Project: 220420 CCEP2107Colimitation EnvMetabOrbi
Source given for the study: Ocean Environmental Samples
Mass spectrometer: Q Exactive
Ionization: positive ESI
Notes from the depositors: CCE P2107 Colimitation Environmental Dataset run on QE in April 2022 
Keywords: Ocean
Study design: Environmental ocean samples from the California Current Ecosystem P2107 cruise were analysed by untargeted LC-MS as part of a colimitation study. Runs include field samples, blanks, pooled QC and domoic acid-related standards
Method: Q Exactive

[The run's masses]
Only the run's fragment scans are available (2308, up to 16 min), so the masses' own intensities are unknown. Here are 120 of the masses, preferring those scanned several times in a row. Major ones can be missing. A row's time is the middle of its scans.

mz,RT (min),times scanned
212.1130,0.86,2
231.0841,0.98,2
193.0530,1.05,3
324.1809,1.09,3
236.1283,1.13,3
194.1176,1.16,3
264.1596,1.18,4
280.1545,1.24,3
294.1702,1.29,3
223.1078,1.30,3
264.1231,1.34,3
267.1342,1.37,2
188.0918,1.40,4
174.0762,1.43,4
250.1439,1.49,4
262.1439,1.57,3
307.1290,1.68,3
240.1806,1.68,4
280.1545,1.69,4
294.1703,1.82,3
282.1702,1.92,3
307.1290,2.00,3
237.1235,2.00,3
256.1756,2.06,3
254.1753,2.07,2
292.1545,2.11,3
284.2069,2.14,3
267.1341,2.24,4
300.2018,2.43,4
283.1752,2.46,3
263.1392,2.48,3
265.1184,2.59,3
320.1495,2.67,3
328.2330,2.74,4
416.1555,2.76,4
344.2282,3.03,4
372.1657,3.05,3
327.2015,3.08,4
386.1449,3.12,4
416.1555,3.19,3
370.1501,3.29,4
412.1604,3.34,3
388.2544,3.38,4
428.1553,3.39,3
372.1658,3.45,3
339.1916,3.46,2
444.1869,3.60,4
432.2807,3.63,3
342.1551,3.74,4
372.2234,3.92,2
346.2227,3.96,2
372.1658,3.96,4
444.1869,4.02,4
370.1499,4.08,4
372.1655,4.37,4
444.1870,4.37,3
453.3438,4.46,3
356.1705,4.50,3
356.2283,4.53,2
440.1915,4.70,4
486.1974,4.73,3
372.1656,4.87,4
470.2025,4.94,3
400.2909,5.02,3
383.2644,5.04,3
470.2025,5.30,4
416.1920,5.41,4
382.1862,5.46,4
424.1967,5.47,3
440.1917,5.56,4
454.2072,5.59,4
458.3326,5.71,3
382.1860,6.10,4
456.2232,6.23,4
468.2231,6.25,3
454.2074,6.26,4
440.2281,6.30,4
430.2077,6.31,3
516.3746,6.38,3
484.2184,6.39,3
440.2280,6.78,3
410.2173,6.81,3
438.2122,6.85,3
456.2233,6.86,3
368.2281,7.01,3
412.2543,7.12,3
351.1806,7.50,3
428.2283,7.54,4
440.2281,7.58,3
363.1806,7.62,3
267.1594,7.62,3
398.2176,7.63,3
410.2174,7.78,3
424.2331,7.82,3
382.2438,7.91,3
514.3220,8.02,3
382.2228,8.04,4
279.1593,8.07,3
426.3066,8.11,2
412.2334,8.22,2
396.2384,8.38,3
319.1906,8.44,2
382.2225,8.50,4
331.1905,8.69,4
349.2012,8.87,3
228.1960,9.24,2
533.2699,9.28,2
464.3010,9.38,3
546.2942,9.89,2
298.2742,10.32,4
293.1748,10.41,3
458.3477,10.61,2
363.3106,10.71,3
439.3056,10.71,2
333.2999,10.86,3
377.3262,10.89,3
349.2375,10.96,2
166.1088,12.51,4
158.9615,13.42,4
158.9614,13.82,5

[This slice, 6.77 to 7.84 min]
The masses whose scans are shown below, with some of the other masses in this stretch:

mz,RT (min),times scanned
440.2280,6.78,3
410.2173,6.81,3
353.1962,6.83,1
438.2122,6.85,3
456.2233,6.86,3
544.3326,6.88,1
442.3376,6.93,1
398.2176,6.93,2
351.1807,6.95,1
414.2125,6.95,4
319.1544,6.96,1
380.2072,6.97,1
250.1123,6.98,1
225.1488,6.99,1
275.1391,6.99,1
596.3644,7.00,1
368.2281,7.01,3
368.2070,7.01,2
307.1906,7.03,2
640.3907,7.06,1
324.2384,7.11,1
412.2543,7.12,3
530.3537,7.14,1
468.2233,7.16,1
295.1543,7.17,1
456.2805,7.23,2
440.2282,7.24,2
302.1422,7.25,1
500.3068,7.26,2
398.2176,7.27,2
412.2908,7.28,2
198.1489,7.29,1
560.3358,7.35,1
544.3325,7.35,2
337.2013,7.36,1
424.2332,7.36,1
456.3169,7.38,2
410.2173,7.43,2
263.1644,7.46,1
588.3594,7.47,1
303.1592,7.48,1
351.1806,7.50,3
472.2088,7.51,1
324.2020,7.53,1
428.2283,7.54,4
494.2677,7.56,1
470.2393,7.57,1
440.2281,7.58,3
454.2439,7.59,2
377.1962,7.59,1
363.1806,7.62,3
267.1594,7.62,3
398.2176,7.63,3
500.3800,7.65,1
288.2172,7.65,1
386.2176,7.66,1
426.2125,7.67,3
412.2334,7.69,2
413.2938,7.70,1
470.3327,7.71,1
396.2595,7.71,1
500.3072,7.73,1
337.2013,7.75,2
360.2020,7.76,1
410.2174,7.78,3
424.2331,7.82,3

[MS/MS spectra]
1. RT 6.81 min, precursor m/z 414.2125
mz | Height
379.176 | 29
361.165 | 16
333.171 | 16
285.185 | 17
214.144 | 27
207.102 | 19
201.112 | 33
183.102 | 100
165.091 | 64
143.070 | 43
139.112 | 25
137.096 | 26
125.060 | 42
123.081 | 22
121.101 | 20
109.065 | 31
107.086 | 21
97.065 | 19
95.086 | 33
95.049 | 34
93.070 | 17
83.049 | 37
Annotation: The ion is C20H32NO8+. (p = 1.00).
Peak assignments: 379.176 = C20H27O7+ loss of H2O + NH3; 361.165 = C20H25O6+ loss of 2 H2O + NH3; 333.171 = C19H25O5+; 285.185 = C19H25O2+; 214.144 = C11H20NO3+; 207.102 = C12H15O3+; 201.112 = C10H17O4+; 183.102 = C10H15O3+; 165.091 = C10H13O2+; 143.070 = C7H11O3+; 139.112 = C9H15O+; 137.096 = C9H13O+; 125.060 = C7H9O2+; 123.081 = C8H11O+; 121.101 = C9H13+; 109.065 = C7H9O+; 107.086 = C8H11+; 97.065 = C6H9O+; 95.086 = C7H11+; 95.049 = C6H7O+; 93.070 = C7H9+; 83.049 = C5H7O+

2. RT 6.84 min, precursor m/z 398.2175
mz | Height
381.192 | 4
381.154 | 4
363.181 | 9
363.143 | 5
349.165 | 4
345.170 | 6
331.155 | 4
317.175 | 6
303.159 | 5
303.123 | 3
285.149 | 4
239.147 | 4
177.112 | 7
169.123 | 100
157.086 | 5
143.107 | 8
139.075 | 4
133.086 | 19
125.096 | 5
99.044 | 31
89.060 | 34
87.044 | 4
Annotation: Likely formula C20H28O7 ([M+NH4]+, ion C20H32NO7+). (p = 0.86).
Peak assignments: 381.192 = C20H29O7+ loss of NH3; 363.181 = C20H27O6+ loss of H2O + NH3; 349.165 = C19H25O6+; 345.170 = C20H25O5+ loss of 2 H2O + NH3; 317.175 = C19H25O4+; 303.159 = C18H23O4+; 177.112 = C8H17O4+; 169.123 = C10H17O2+; 157.086 = C8H13O3+; 143.107 = C8H15O2+; 139.075 = C8H11O2+; 133.086 = C6H13O3+; 125.096 = C8H13O+; 99.044 = C5H7O2+; 89.060 = C4H9O2+

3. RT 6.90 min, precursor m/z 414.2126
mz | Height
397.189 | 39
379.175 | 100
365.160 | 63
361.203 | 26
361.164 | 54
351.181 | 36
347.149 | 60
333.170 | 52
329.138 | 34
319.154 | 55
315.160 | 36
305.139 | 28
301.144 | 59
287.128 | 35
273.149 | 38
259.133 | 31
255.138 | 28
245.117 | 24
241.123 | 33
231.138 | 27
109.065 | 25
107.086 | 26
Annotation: Likely formula C20H28O8 ([M+NH4]+, ion C20H32NO8+). (p = 0.97).
Peak assignments: 379.175 = C20H27O7+ loss of H2O + NH3; 365.160 = C19H25O7+; 361.164 = C20H25O6+ loss of 2 H2O + NH3; 351.181 = C19H27O6+ loss of CH5NO2; 347.149 = C19H23O6+; 333.170 = C19H25O5+; 329.138 = C19H21O5+; 319.154 = C18H23O5+; 315.160 = C19H23O4+; 305.139 = C17H21O5+; 301.144 = C18H21O4+; 287.128 = C17H19O4+; 273.149 = C17H21O3+; 255.138 = C17H19O2+; 231.138 = C15H19O2+; 109.065 = C7H9O+; 107.086 = C8H11+

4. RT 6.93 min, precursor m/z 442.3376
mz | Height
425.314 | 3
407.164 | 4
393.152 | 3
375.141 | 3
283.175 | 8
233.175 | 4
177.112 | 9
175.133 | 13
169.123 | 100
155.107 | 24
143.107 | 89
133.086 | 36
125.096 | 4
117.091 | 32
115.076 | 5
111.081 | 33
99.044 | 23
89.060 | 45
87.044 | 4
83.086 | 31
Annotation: Likely formula C21H44O8 ([M+NH4]+, ion C21H48NO8+). (p = 0.95). Likely class: Organooxygen compounds.
Peak assignments: 283.175 = C12H27O7+; 233.175 = C12H25O4+; 177.112 = C8H17O4+; 175.133 = C9H19O3+; 169.123 = C10H17O2+; 155.107 = C9H15O2+; 143.107 = C8H15O2+; 133.086 = C6H13O3+; 125.096 = C8H13O+; 117.091 = C6H13O2+; 115.076 = C6H11O2+; 111.081 = C7H11O+; 99.044 = C5H7O2+; 89.060 = C4H9O2+; 87.044 = C4H7O2+; 83.086 = C6H11+

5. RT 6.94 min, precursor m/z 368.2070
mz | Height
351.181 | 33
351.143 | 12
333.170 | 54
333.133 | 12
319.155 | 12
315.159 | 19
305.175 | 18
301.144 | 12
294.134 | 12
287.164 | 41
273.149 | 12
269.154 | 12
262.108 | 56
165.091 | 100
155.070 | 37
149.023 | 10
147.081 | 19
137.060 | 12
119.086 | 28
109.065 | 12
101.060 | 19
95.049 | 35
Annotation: Likely formula C19H26O6 ([M+NH4]+, ion C19H30NO6+). (p = 0.90).
Peak assignments: 351.181 = C19H27O6+ loss of NH3; 333.170 = C19H25O5+ loss of H2O + NH3; 319.155 = C18H23O5+; 315.159 = C19H23O4+ loss of 2 H2O + NH3; 305.175 = C18H25O4+ loss of CH5NO2; 301.144 = C18H21O4+; 294.134 = C15H20NO5+ loss of C4H10O; 287.164 = C18H23O3+; 273.149 = C17H21O3+; 269.154 = C18H21O2+; 165.091 = C10H13O2+; 155.070 = C8H11O3+; 149.023 = C8H5O3+; 147.081 = C10H11O+; 137.060 = C8H9O2+; 119.086 = C9H11+; 109.065 = C7H9O+; 101.060 = C5H9O2+; 95.049 = C6H7O+

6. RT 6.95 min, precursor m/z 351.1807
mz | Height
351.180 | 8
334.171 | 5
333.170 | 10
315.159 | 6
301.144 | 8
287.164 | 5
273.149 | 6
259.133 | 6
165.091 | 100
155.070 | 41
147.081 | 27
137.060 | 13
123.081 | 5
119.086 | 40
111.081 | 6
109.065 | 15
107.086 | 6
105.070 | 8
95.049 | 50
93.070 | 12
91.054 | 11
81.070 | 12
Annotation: The ion is C19H27O6+. (p = 1.00).
Peak assignments: 351.180 = C19H27O6+ (precursor); 333.170 = C19H25O5+ loss of H2O; 315.159 = C19H23O4+ loss of 2 H2O; 301.144 = C18H21O4+; 287.164 = C18H23O3+ loss of CH2O2 + H2O; 273.149 = C17H21O3+ loss of C2H6O3; 259.133 = C16H19O3+ loss of C3H8O3; 165.091 = C10H13O2+; 155.070 = C8H11O3+; 147.081 = C10H11O+; 137.060 = C8H9O2+; 123.081 = C8H11O+; 119.086 = C9H11+; 111.081 = C7H11O+; 109.065 = C7H9O+; 107.086 = C8H11+; 105.070 = C8H9+; 95.049 = C6H7O+; 93.070 = C7H9+; 91.054 = C7H7+; 81.070 = C6H9+

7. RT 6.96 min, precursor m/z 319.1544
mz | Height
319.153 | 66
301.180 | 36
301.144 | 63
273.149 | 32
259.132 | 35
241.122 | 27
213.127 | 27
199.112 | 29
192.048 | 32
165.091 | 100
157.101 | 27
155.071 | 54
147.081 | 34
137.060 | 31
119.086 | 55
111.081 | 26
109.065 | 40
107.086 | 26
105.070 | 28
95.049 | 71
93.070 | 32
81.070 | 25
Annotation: The ion is C18H23O5+. (p = 1.00).
Peak assignments: 319.153 = C18H23O5+ (precursor); 301.144 = C18H21O4+ loss of H2O; 273.149 = C17H21O3+ loss of CH2O2; 259.132 = C16H19O3+ loss of C2H4O2; 241.122 = C16H17O2+ loss of C2H6O3; 213.127 = C15H17O+; 199.112 = C14H15O+; 165.091 = C10H13O2+; 157.101 = C12H13+; 155.071 = C8H11O3+; 147.081 = C10H11O+; 137.060 = C8H9O2+; 119.086 = C9H11+; 111.081 = C7H11O+; 109.065 = C7H9O+; 107.086 = C8H11+; 105.070 = C8H9+; 95.049 = C6H7O+; 93.070 = C7H9+; 81.070 = C6H9+

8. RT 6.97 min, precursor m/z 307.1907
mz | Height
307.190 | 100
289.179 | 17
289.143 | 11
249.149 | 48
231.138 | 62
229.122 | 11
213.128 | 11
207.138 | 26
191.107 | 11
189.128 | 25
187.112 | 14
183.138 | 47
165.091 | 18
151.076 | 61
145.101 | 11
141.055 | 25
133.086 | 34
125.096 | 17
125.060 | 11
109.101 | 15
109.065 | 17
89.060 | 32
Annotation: The ion is C18H27O4+. (p = 0.98).
Peak assignments: 307.190 = C18H27O4+ (precursor); 289.179 = C18H25O3+ loss of H2O; 249.149 = C15H21O3+ loss of C3H6O; 231.138 = C15H19O2+ loss of C3H8O2; 229.122 = C15H17O2+; 213.128 = C15H17O+; 207.138 = C13H19O2+; 191.107 = C12H15O2+; 189.128 = C13H17O+; 187.112 = C13H15O+; 183.138 = C11H19O2+; 165.091 = C10H13O2+; 151.076 = C9H11O2+; 145.101 = C11H13+; 141.055 = C7H9O3+; 125.096 = C8H13O+; 125.060 = C7H9O2+; 109.101 = C8H13+; 109.065 = C7H9O+

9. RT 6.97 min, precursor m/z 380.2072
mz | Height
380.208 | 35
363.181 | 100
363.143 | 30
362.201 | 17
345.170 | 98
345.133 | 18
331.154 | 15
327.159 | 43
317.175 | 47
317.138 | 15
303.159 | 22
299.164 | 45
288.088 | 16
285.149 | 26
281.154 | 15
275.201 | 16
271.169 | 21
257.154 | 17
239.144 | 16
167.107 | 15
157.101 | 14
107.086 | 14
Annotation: The ion is C20H30NO6+. (p = 1.00).
Peak assignments: 380.208 = C20H30NO6+ (precursor); 363.181 = C20H27O6+ loss of NH3; 345.170 = C20H25O5+ loss of H2O + NH3; 331.154 = C19H23O5+; 327.159 = C20H23O4+ loss of 2 H2O + NH3; 317.175 = C19H25O4+ loss of CH5NO2; 317.138 = C18H21O5+; 303.159 = C18H23O4+ loss of C2H7NO2; 299.164 = C19H23O3+; 285.149 = C18H21O3+; 281.154 = C19H21O2+; 275.201 = C18H27O2+; 271.169 = C18H23O2+; 257.154 = C17H21O2+; 239.144 = C17H19O+; 167.107 = C10H15O2+; 157.101 = C12H13+; 107.086 = C8H11+

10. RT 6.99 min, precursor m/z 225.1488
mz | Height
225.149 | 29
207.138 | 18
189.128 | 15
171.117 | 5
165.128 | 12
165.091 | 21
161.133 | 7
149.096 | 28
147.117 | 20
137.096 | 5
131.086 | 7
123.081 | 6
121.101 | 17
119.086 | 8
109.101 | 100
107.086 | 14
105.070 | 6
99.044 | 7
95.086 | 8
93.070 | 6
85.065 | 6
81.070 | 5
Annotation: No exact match. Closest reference: 7-methylidene-10-oxo-4-propan-2-ylundec-5-enoic acid, C=C(C=CC(CCC(=O)O)C(C)C)CCC(C)=O ([M+H]+ 253.1798), shifted by -28.0313 (-C2H4). Likely C13H20O3, observed as [M+H]+. Treat the relationship as a lead only.
Peak assignments: 225.149 = C13H21O3+ (precursor); 207.138 = C13H19O2+ loss of H2O; 189.128 = C13H17O+ loss of 2 H2O; 171.117 = C13H15+ loss of 3 H2O; 165.128 = C11H17O+ loss of C2H4O2; 165.091 = C10H13O2+ loss of C3H8O; 161.133 = C12H17+ loss of CH2O2 + H2O; 149.096 = C10H13O+ loss of C3H8O2; 147.117 = C11H15+ loss of C2H6O3; 137.096 = C9H13O+ loss of C4H8O2; 131.086 = C10H11+; 123.081 = C8H11O+; 121.101 = C9H13+; 119.086 = C9H11+; 109.101 = C8H13+; 107.086 = C8H11+; 105.070 = C8H9+; 99.044 = C5H7O2+; 95.086 = C7H11+; 93.070 = C7H9+; 85.065 = C5H9O+; 81.070 = C6H9+

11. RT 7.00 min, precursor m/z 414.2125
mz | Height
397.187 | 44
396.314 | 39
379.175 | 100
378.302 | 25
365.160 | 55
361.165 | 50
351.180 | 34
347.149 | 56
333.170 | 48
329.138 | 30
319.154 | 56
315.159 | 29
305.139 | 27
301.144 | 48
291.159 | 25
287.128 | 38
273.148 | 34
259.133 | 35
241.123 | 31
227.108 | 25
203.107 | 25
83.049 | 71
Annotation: Likely formula C20H28O8 ([M+NH4]+, ion C20H32NO8+). (p = 0.96).
Peak assignments: 397.187 = C20H29O8+ loss of NH3; 379.175 = C20H27O7+ loss of H2O + NH3; 365.160 = C19H25O7+; 361.165 = C20H25O6+ loss of 2 H2O + NH3; 351.180 = C19H27O6+ loss of CH5NO2; 347.149 = C19H23O6+; 333.170 = C19H25O5+; 329.138 = C19H21O5+; 319.154 = C18H23O5+; 315.159 = C19H23O4+; 305.139 = C17H21O5+; 301.144 = C18H21O4+; 291.159 = C17H23O4+; 287.128 = C17H19O4+; 273.148 = C17H21O3+; 227.108 = C15H15O2+; 203.107 = C13H15O2+; 83.049 = C5H7O+

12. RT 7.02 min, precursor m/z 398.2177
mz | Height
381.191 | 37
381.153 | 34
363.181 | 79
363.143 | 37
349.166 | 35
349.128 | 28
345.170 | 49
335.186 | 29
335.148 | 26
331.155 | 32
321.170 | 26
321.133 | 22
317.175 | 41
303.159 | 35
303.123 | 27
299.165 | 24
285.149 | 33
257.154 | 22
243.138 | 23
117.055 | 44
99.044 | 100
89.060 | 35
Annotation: Likely formula C20H28O7 ([M+NH4]+, ion C20H32NO7+). (p = 0.97).
Peak assignments: 381.191 = C20H29O7+ loss of NH3; 363.181 = C20H27O6+ loss of H2O + NH3; 349.166 = C19H25O6+; 345.170 = C20H25O5+ loss of 2 H2O + NH3; 335.186 = C19H27O5+ loss of CH5NO2; 335.148 = C18H23O6+; 331.155 = C19H23O5+; 321.170 = C18H25O5+ loss of C2H7NO2; 321.133 = C17H21O6+; 317.175 = C19H25O4+; 303.159 = C18H23O4+; 303.123 = C17H19O5+; 299.165 = C19H23O3+; 285.149 = C18H21O3+; 257.154 = C17H21O2+; 117.055 = C5H9O3+; 99.044 = C5H7O2+; 89.060 = C4H9O2+

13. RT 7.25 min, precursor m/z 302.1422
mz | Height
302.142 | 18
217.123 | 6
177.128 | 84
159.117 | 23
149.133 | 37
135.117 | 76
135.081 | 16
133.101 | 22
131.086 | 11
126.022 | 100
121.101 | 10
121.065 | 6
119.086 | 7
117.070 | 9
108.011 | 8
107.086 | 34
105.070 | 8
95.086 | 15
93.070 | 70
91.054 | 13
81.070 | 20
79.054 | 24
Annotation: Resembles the [M+H]+ spectrum of FA 18:3 amide of taurine (m/z 386.2360); the precursor differs by -C6H12. That gives C14H23NO4S ([M+H]+). The link is tentative.
Peak assignments: 302.142 = C14H24NO4S+ (precursor); 177.128 = C12H17O+; 159.117 = C12H15+; 149.133 = C11H17+; 135.117 = C10H15+; 133.101 = C10H13+; 131.086 = C10H11+; 126.022 = C2H8NO3S+; 121.101 = C9H13+; 121.065 = C8H9O+; 119.086 = C9H11+; 117.070 = C9H9+; 108.011 = C2H6NO2S+; 107.086 = C8H11+; 105.070 = C8H9+; 95.086 = C7H11+; 93.070 = C7H9+; 81.070 = C6H9+; 79.054 = C6H7+

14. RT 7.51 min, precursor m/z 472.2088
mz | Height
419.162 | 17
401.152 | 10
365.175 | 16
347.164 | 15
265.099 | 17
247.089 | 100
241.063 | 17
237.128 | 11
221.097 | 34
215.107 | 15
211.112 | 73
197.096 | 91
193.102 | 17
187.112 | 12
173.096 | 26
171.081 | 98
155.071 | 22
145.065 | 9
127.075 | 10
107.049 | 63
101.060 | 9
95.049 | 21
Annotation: Tentative composition C23H35ClNO7+. (p = 0.65).
Peak assignments: 419.162 = C23H28ClO5+ loss of 2 H2O + NH3; 401.152 = C23H26ClO4+; 365.175 = C20H28ClNO3+•; 347.164 = C20H26ClNO2+•; 265.099 = C15H18ClO2+; 247.089 = C15H16ClO+; 241.063 = C12H14ClO3+; 237.128 = C17H17O+; 221.097 = C16H13O+; 215.107 = C14H15O2+; 211.112 = C15H15O+; 197.096 = C14H13O+; 193.102 = C15H13+; 187.112 = C13H15O+; 173.096 = C12H13O+; 171.081 = C12H11O+; 155.071 = C8H11O3+; 145.065 = C10H9O+; 127.075 = C7H11O2+; 107.049 = C7H7O+; 101.060 = C5H9O2+; 95.049 = C6H7O+

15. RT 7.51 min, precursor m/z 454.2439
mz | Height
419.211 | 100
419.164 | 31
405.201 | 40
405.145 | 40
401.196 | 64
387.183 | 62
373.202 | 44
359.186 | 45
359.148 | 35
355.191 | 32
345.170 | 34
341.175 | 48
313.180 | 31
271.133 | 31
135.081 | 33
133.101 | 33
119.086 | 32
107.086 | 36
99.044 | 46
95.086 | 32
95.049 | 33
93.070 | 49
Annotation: Likely formula C23H32O8 ([M+NH4]+, ion C23H36NO8+). (p = 0.94).
Peak assignments: 401.196 = C23H29O6+ loss of 2 H2O + NH3; 373.202 = C22H29O5+; 359.186 = C21H27O5+; 359.148 = C20H23O6+; 355.191 = C22H27O4+; 345.170 = C20H25O5+; 341.175 = C21H25O4+; 313.180 = C20H25O3+; 135.081 = C9H11O+; 133.101 = C10H13+; 119.086 = C9H11+; 107.086 = C8H11+; 99.044 = C5H7O2+; 95.086 = C7H11+; 95.049 = C6H7O+; 93.070 = C7H9+

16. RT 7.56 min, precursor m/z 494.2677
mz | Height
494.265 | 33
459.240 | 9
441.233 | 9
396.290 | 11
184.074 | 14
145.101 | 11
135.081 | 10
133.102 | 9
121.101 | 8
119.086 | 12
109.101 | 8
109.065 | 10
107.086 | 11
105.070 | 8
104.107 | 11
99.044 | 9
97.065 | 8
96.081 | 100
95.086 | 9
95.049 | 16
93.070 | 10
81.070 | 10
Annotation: Formula candidates: C26H41NO6P+, score 0.17. Precursor loses H3PO4 to 396.290. By mass alone: 145.101 C11H13+, 135.081 C9H11O+, 133.102 C10H13+, 121.101 C9H13+, 119.086 C9H11+, 109.101 C8H13+, 109.065 C7H9O+, 107.086 C8H11+, 105.070 C8H9+, 104.107 C5H14NO+, 99.044 C5H7O2+, 97.065 C6H9O+, 96.081 C6H10N+, 95.086 C7H11+, 95.049 C6H7O+, 93.070 C7H9+, 81.070 C6H9+.

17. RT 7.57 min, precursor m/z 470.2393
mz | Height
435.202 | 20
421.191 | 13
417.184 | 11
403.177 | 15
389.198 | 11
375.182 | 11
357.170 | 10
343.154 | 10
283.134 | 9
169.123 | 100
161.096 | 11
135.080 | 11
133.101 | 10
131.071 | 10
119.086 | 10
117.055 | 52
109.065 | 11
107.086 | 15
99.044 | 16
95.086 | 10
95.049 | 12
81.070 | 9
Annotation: Tentative composition C23H36NO9+. (p = 0.75).
Peak assignments: 435.202 = C23H31O8+ loss of H2O + NH3; 375.182 = C21H27O6+; 357.170 = C21H25O5+; 343.154 = C20H23O5+; 169.123 = C10H17O2+; 161.096 = C11H13O+; 135.080 = C9H11O+; 133.101 = C10H13+; 131.071 = C6H11O3+; 119.086 = C9H11+; 117.055 = C5H9O3+; 109.065 = C7H9O+; 107.086 = C8H11+; 99.044 = C5H7O2+; 95.086 = C7H11+; 95.049 = C6H7O+; 81.070 = C6H9+

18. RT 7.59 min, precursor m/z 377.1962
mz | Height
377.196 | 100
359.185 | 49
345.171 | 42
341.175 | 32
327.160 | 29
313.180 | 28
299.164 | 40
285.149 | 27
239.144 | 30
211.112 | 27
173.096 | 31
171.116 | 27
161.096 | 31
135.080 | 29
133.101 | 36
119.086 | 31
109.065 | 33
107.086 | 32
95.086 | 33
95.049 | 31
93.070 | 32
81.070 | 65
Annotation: Likely formula C21H28O6 ([M+H]+, ion C21H29O6+). (p = 0.89).
Peak assignments: 377.196 = C21H29O6+ (precursor); 359.185 = C21H27O5+ loss of H2O; 341.175 = C21H25O4+ loss of 2 H2O; 327.160 = C20H23O4+; 313.180 = C20H25O3+ loss of CH2O2 + H2O; 299.164 = C19H23O3+ loss of C2H6O3; 285.149 = C18H21O3+ loss of C3H8O3; 239.144 = C17H19O+; 211.112 = C15H15O+; 173.096 = C12H13O+; 171.116 = C13H15+; 161.096 = C11H13O+; 135.080 = C9H11O+; 133.101 = C10H13+; 119.086 = C9H11+; 109.065 = C7H9O+; 107.086 = C8H11+; 95.086 = C7H11+; 95.049 = C6H7O+; 93.070 = C7H9+; 81.070 = C6H9+

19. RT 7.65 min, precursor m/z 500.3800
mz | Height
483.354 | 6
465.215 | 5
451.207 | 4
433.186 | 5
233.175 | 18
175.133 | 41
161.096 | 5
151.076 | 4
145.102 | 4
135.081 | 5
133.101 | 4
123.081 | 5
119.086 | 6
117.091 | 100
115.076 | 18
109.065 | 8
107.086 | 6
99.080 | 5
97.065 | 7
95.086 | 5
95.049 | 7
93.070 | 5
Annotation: Likely PPG (8), CC(O)COC(C)COC(C)COC(C)COC(C)COC(C)COC(C)COC(C)CO (C24H50O9, [M+NH4]+). (p = 0.71).
Candidates for C24H50O9 [M+NH4]+, with the chance of each: PPG (8), CC(O)COC(C)COC(C)COC(C)COC(C)COC(C)COC(C)COC(C)CO, p=0.71; OCCCOCCCOCCCOCCCOCCCOCCCOCCCOCCCO, p=0.05; CC(O)COC(C)COC(C)COC(C)COCC(C)OCC(C)OCC(C)OCC(C)O, p=0.04; something else, p=0.20
Peak assignments: 483.354 = C24H51O9+ loss of NH3; 233.175 = C12H25O4+; 175.133 = C9H19O3+; 161.096 = C11H13O+; 151.076 = C9H11O2+; 145.102 = C11H13+; 135.081 = C9H11O+; 133.101 = C10H13+; 123.081 = C8H11O+; 119.086 = C9H11+; 117.091 = C6H13O2+; 115.076 = C6H11O2+; 109.065 = C7H9O+; 107.086 = C8H11+; 99.080 = C6H11O+; 97.065 = C6H9O+; 95.086 = C7H11+; 95.049 = C6H7O+; 93.070 = C7H9+

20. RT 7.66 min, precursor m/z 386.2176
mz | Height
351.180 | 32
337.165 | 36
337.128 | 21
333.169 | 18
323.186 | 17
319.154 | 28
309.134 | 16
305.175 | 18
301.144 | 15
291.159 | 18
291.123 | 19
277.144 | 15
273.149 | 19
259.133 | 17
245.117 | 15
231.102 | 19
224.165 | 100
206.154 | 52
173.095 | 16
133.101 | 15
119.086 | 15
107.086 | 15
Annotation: Likely formula C19H31NO7 ([M+H]+, ion C19H32NO7+). (p = 0.86).
Peak assignments: 351.180 = C19H27O6+ loss of H2O + NH3; 337.165 = C18H25O6+; 333.169 = C19H25O5+ loss of 2 H2O + NH3; 323.186 = C18H27O5+ loss of CH5NO2; 319.154 = C18H23O5+; 309.134 = C16H21O6+; 305.175 = C18H25O4+; 301.144 = C18H21O4+; 291.159 = C17H23O4+; 291.123 = C16H19O5+; 277.144 = C16H21O4+; 273.149 = C17H21O3+; 259.133 = C16H19O3+; 224.165 = C13H22NO2+; 206.154 = C13H20NO+; 133.101 = C10H13+; 119.086 = C9H11+; 107.086 = C8H11+

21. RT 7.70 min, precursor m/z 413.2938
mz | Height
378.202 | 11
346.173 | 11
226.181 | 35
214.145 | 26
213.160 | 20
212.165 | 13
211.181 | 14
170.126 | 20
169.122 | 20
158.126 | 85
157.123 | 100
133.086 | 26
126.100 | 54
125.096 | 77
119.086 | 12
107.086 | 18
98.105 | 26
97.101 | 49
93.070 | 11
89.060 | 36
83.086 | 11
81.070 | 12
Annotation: By mass alone: 169.122 C10H17O2+, 157.123 C9H17O2+, 133.086 C6H13O3+, 125.096 C8H13O+, 119.086 C9H11+, 107.086 C8H11+, 97.101 C7H13+, 93.070 C7H9+, 89.060 C4H9O2+, 83.086 C6H11+, 81.070 C6H9+. Commonly read as 133.086 (polyethylene glycol unit), 89.060 (polyethylene glycol unit), though other structures fit.

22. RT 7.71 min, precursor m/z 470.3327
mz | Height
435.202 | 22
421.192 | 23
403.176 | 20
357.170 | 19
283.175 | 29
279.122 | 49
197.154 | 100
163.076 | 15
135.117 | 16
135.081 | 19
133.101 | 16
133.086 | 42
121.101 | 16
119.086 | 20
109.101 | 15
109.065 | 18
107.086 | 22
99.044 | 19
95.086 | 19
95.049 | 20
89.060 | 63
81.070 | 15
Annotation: By mass alone: 135.117 C10H15+, 135.081 C9H11O+, 133.101 C10H13+, 133.086 C6H13O3+, 121.101 C9H13+, 119.086 C9H11+, 109.101 C8H13+, 109.065 C7H9O+, 107.086 C8H11+, 99.044 C5H7O2+, 95.086 C7H11+, 95.049 C6H7O+, 89.060 C4H9O2+, 81.070 C6H9+. Commonly read as 133.086 (polyethylene glycol unit), 89.060 (polyethylene glycol unit), though other structures fit.

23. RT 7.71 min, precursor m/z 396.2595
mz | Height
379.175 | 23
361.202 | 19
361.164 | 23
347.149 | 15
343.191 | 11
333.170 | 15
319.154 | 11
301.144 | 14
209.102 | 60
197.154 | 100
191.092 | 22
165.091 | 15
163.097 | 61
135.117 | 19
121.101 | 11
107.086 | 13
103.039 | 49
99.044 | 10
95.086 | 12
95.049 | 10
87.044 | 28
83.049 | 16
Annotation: Likely formula C18H34O8 ([M+NH4]+, ion C18H38NO8+). (p = 0.72).
Peak assignments: 209.102 = C8H17O6+; 197.154 = C12H21O2+; 191.092 = C8H15O5+; 165.091 = C10H13O2+; 163.097 = C7H15O4+; 135.117 = C10H15+; 121.101 = C9H13+; 107.086 = C8H11+; 103.039 = C4H7O3+; 99.044 = C5H7O2+; 95.086 = C7H11+; 95.049 = C6H7O+; 87.044 = C4H7O2+; 83.049 = C5H7O+

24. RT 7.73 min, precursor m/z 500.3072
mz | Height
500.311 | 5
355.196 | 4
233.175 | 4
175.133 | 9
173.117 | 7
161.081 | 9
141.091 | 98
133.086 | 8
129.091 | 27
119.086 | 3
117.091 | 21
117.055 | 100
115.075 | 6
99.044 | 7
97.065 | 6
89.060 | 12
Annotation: Likely formula C22H42O11 ([M+NH4]+, ion C22H46NO11+). (p = 0.97). Likely class: Carboxylic acids and derivatives.
Peak assignments: 500.311 = C22H46NO11+ (precursor); 175.133 = C9H19O3+; 173.117 = C9H17O3+; 161.081 = C7H13O4+; 141.091 = C8H13O2+; 133.086 = C6H13O3+; 129.091 = C7H13O2+; 117.091 = C6H13O2+; 117.055 = C5H9O3+; 115.075 = C6H11O2+; 99.044 = C5H7O2+; 97.065 = C6H9O+; 89.060 = C4H9O2+

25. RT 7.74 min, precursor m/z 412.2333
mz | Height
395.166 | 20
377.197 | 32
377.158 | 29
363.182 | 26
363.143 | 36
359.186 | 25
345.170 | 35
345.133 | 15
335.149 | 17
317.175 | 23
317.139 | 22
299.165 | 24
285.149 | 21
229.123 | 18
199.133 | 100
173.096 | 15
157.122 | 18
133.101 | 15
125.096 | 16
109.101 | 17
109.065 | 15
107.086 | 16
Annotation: Likely formula C21H30O7 ([M+NH4]+, ion C21H34NO7+). (p = 0.97).
Peak assignments: 377.197 = C21H29O6+ loss of H2O + NH3; 363.182 = C20H27O6+; 359.186 = C21H27O5+ loss of 2 H2O + NH3; 345.170 = C20H25O5+; 335.149 = C18H23O6+; 317.175 = C19H25O4+; 317.139 = C18H21O5+; 299.165 = C19H23O3+; 285.149 = C18H21O3+; 199.133 = C11H19O3+; 173.096 = C12H13O+; 157.122 = C9H17O2+; 133.101 = C10H13+; 125.096 = C8H13O+; 109.101 = C8H13+; 109.065 = C7H9O+; 107.086 = C8H11+

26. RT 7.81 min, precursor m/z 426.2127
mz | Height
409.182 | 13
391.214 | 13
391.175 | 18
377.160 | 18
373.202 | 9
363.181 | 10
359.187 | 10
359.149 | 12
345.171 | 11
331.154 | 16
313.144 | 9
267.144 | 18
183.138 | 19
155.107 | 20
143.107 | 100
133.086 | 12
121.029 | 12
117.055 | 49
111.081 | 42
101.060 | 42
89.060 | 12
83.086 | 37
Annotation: Likely formula C21H28O8 ([M+NH4]+, ion C21H32NO8+). (p = 0.84).
Peak assignments: 391.175 = C21H27O7+ loss of H2O + NH3; 377.160 = C20H25O7+; 363.181 = C20H27O6+ loss of CH5NO2; 359.149 = C20H23O6+; 345.171 = C20H25O5+; 331.154 = C19H23O5+; 313.144 = C19H21O4+; 267.144 = C11H23O7+; 183.138 = C11H19O2+; 155.107 = C9H15O2+; 143.107 = C8H15O2+; 133.086 = C6H13O3+; 121.029 = C7H5O2+; 117.055 = C5H9O3+; 111.081 = C7H11O+; 101.060 = C5H9O2+; 89.060 = C4H9O2+; 83.086 = C6H11+

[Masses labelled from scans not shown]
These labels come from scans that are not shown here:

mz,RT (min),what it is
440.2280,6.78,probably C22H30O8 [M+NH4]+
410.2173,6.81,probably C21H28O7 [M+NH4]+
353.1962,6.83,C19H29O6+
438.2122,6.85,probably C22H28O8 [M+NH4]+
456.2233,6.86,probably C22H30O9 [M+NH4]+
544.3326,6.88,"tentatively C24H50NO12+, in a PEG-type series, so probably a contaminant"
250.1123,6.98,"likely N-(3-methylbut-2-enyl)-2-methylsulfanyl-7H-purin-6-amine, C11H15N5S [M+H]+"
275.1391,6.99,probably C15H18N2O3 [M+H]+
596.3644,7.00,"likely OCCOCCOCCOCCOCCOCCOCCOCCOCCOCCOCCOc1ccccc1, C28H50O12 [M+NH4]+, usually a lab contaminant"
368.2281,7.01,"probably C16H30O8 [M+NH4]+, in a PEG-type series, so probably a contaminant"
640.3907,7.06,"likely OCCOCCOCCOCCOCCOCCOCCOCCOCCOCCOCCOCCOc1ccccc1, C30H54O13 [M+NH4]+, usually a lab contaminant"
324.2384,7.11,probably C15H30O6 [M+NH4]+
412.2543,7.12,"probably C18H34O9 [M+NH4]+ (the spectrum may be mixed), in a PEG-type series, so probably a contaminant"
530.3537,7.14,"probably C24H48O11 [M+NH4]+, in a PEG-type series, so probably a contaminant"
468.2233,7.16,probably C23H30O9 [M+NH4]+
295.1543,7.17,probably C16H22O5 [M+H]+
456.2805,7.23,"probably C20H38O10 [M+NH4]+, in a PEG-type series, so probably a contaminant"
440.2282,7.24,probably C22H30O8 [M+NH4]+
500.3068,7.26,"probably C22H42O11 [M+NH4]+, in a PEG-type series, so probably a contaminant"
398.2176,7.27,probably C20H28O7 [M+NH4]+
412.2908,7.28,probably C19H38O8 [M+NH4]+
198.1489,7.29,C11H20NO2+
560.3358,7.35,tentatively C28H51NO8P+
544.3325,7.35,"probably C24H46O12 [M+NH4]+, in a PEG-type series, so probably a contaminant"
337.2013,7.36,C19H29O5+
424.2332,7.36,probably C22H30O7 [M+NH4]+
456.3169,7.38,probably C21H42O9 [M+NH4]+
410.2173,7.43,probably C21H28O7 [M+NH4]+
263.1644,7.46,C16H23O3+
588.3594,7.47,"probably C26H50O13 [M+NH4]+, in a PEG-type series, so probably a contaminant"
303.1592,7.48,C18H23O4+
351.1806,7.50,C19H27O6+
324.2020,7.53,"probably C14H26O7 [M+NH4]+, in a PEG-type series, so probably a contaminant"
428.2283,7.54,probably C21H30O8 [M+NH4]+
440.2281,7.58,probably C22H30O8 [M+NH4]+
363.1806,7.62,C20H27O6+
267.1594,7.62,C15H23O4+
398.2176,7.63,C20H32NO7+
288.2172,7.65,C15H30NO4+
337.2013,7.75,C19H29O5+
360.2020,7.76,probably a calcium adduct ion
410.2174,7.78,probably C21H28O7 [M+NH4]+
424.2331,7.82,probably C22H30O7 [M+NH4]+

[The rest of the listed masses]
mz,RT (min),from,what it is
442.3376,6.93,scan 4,probably C21H44O8 [M+NH4]+
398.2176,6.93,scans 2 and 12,probably C20H28O7 [M+NH4]+
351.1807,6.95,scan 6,C19H27O6+
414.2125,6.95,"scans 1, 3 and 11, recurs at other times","probably C20H28O8 [M+NH4]+ (perhaps background, or a peak's tail)"
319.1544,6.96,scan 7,C18H23O5+
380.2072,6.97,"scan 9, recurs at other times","C20H30NO6+ (perhaps background, or a peak's tail)"
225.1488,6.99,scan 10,probably C13H20O3 [M+H]+
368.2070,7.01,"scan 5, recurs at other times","probably C19H26O6 [M+NH4]+ (perhaps background, or a peak's tail)"
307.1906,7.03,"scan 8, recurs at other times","C18H27O4+ (perhaps background, or a peak's tail)"
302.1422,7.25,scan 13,probably C14H23NO4S [M+H]+
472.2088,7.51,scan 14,tentatively C23H35ClNO7+
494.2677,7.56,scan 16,unlabelled
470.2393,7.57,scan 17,tentatively C23H36NO9+
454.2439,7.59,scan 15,probably C23H32O8 [M+NH4]+
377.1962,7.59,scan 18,probably C21H28O6 [M+H]+
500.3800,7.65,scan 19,"likely PPG (8), C24H50O9 [M+NH4]+, usually a lab contaminant"
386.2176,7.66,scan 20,probably C19H31NO7 [M+H]+
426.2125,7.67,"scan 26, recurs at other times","probably C21H28O8 [M+NH4]+ (perhaps background, or a peak's tail)"
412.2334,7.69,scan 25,probably C21H30O7 [M+NH4]+
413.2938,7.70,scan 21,unlabelled
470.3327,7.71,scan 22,unlabelled
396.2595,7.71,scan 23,probably C18H34O8 [M+NH4]+
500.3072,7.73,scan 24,"probably C22H42O11 [M+NH4]+, in a PEG-type series, so probably a contaminant"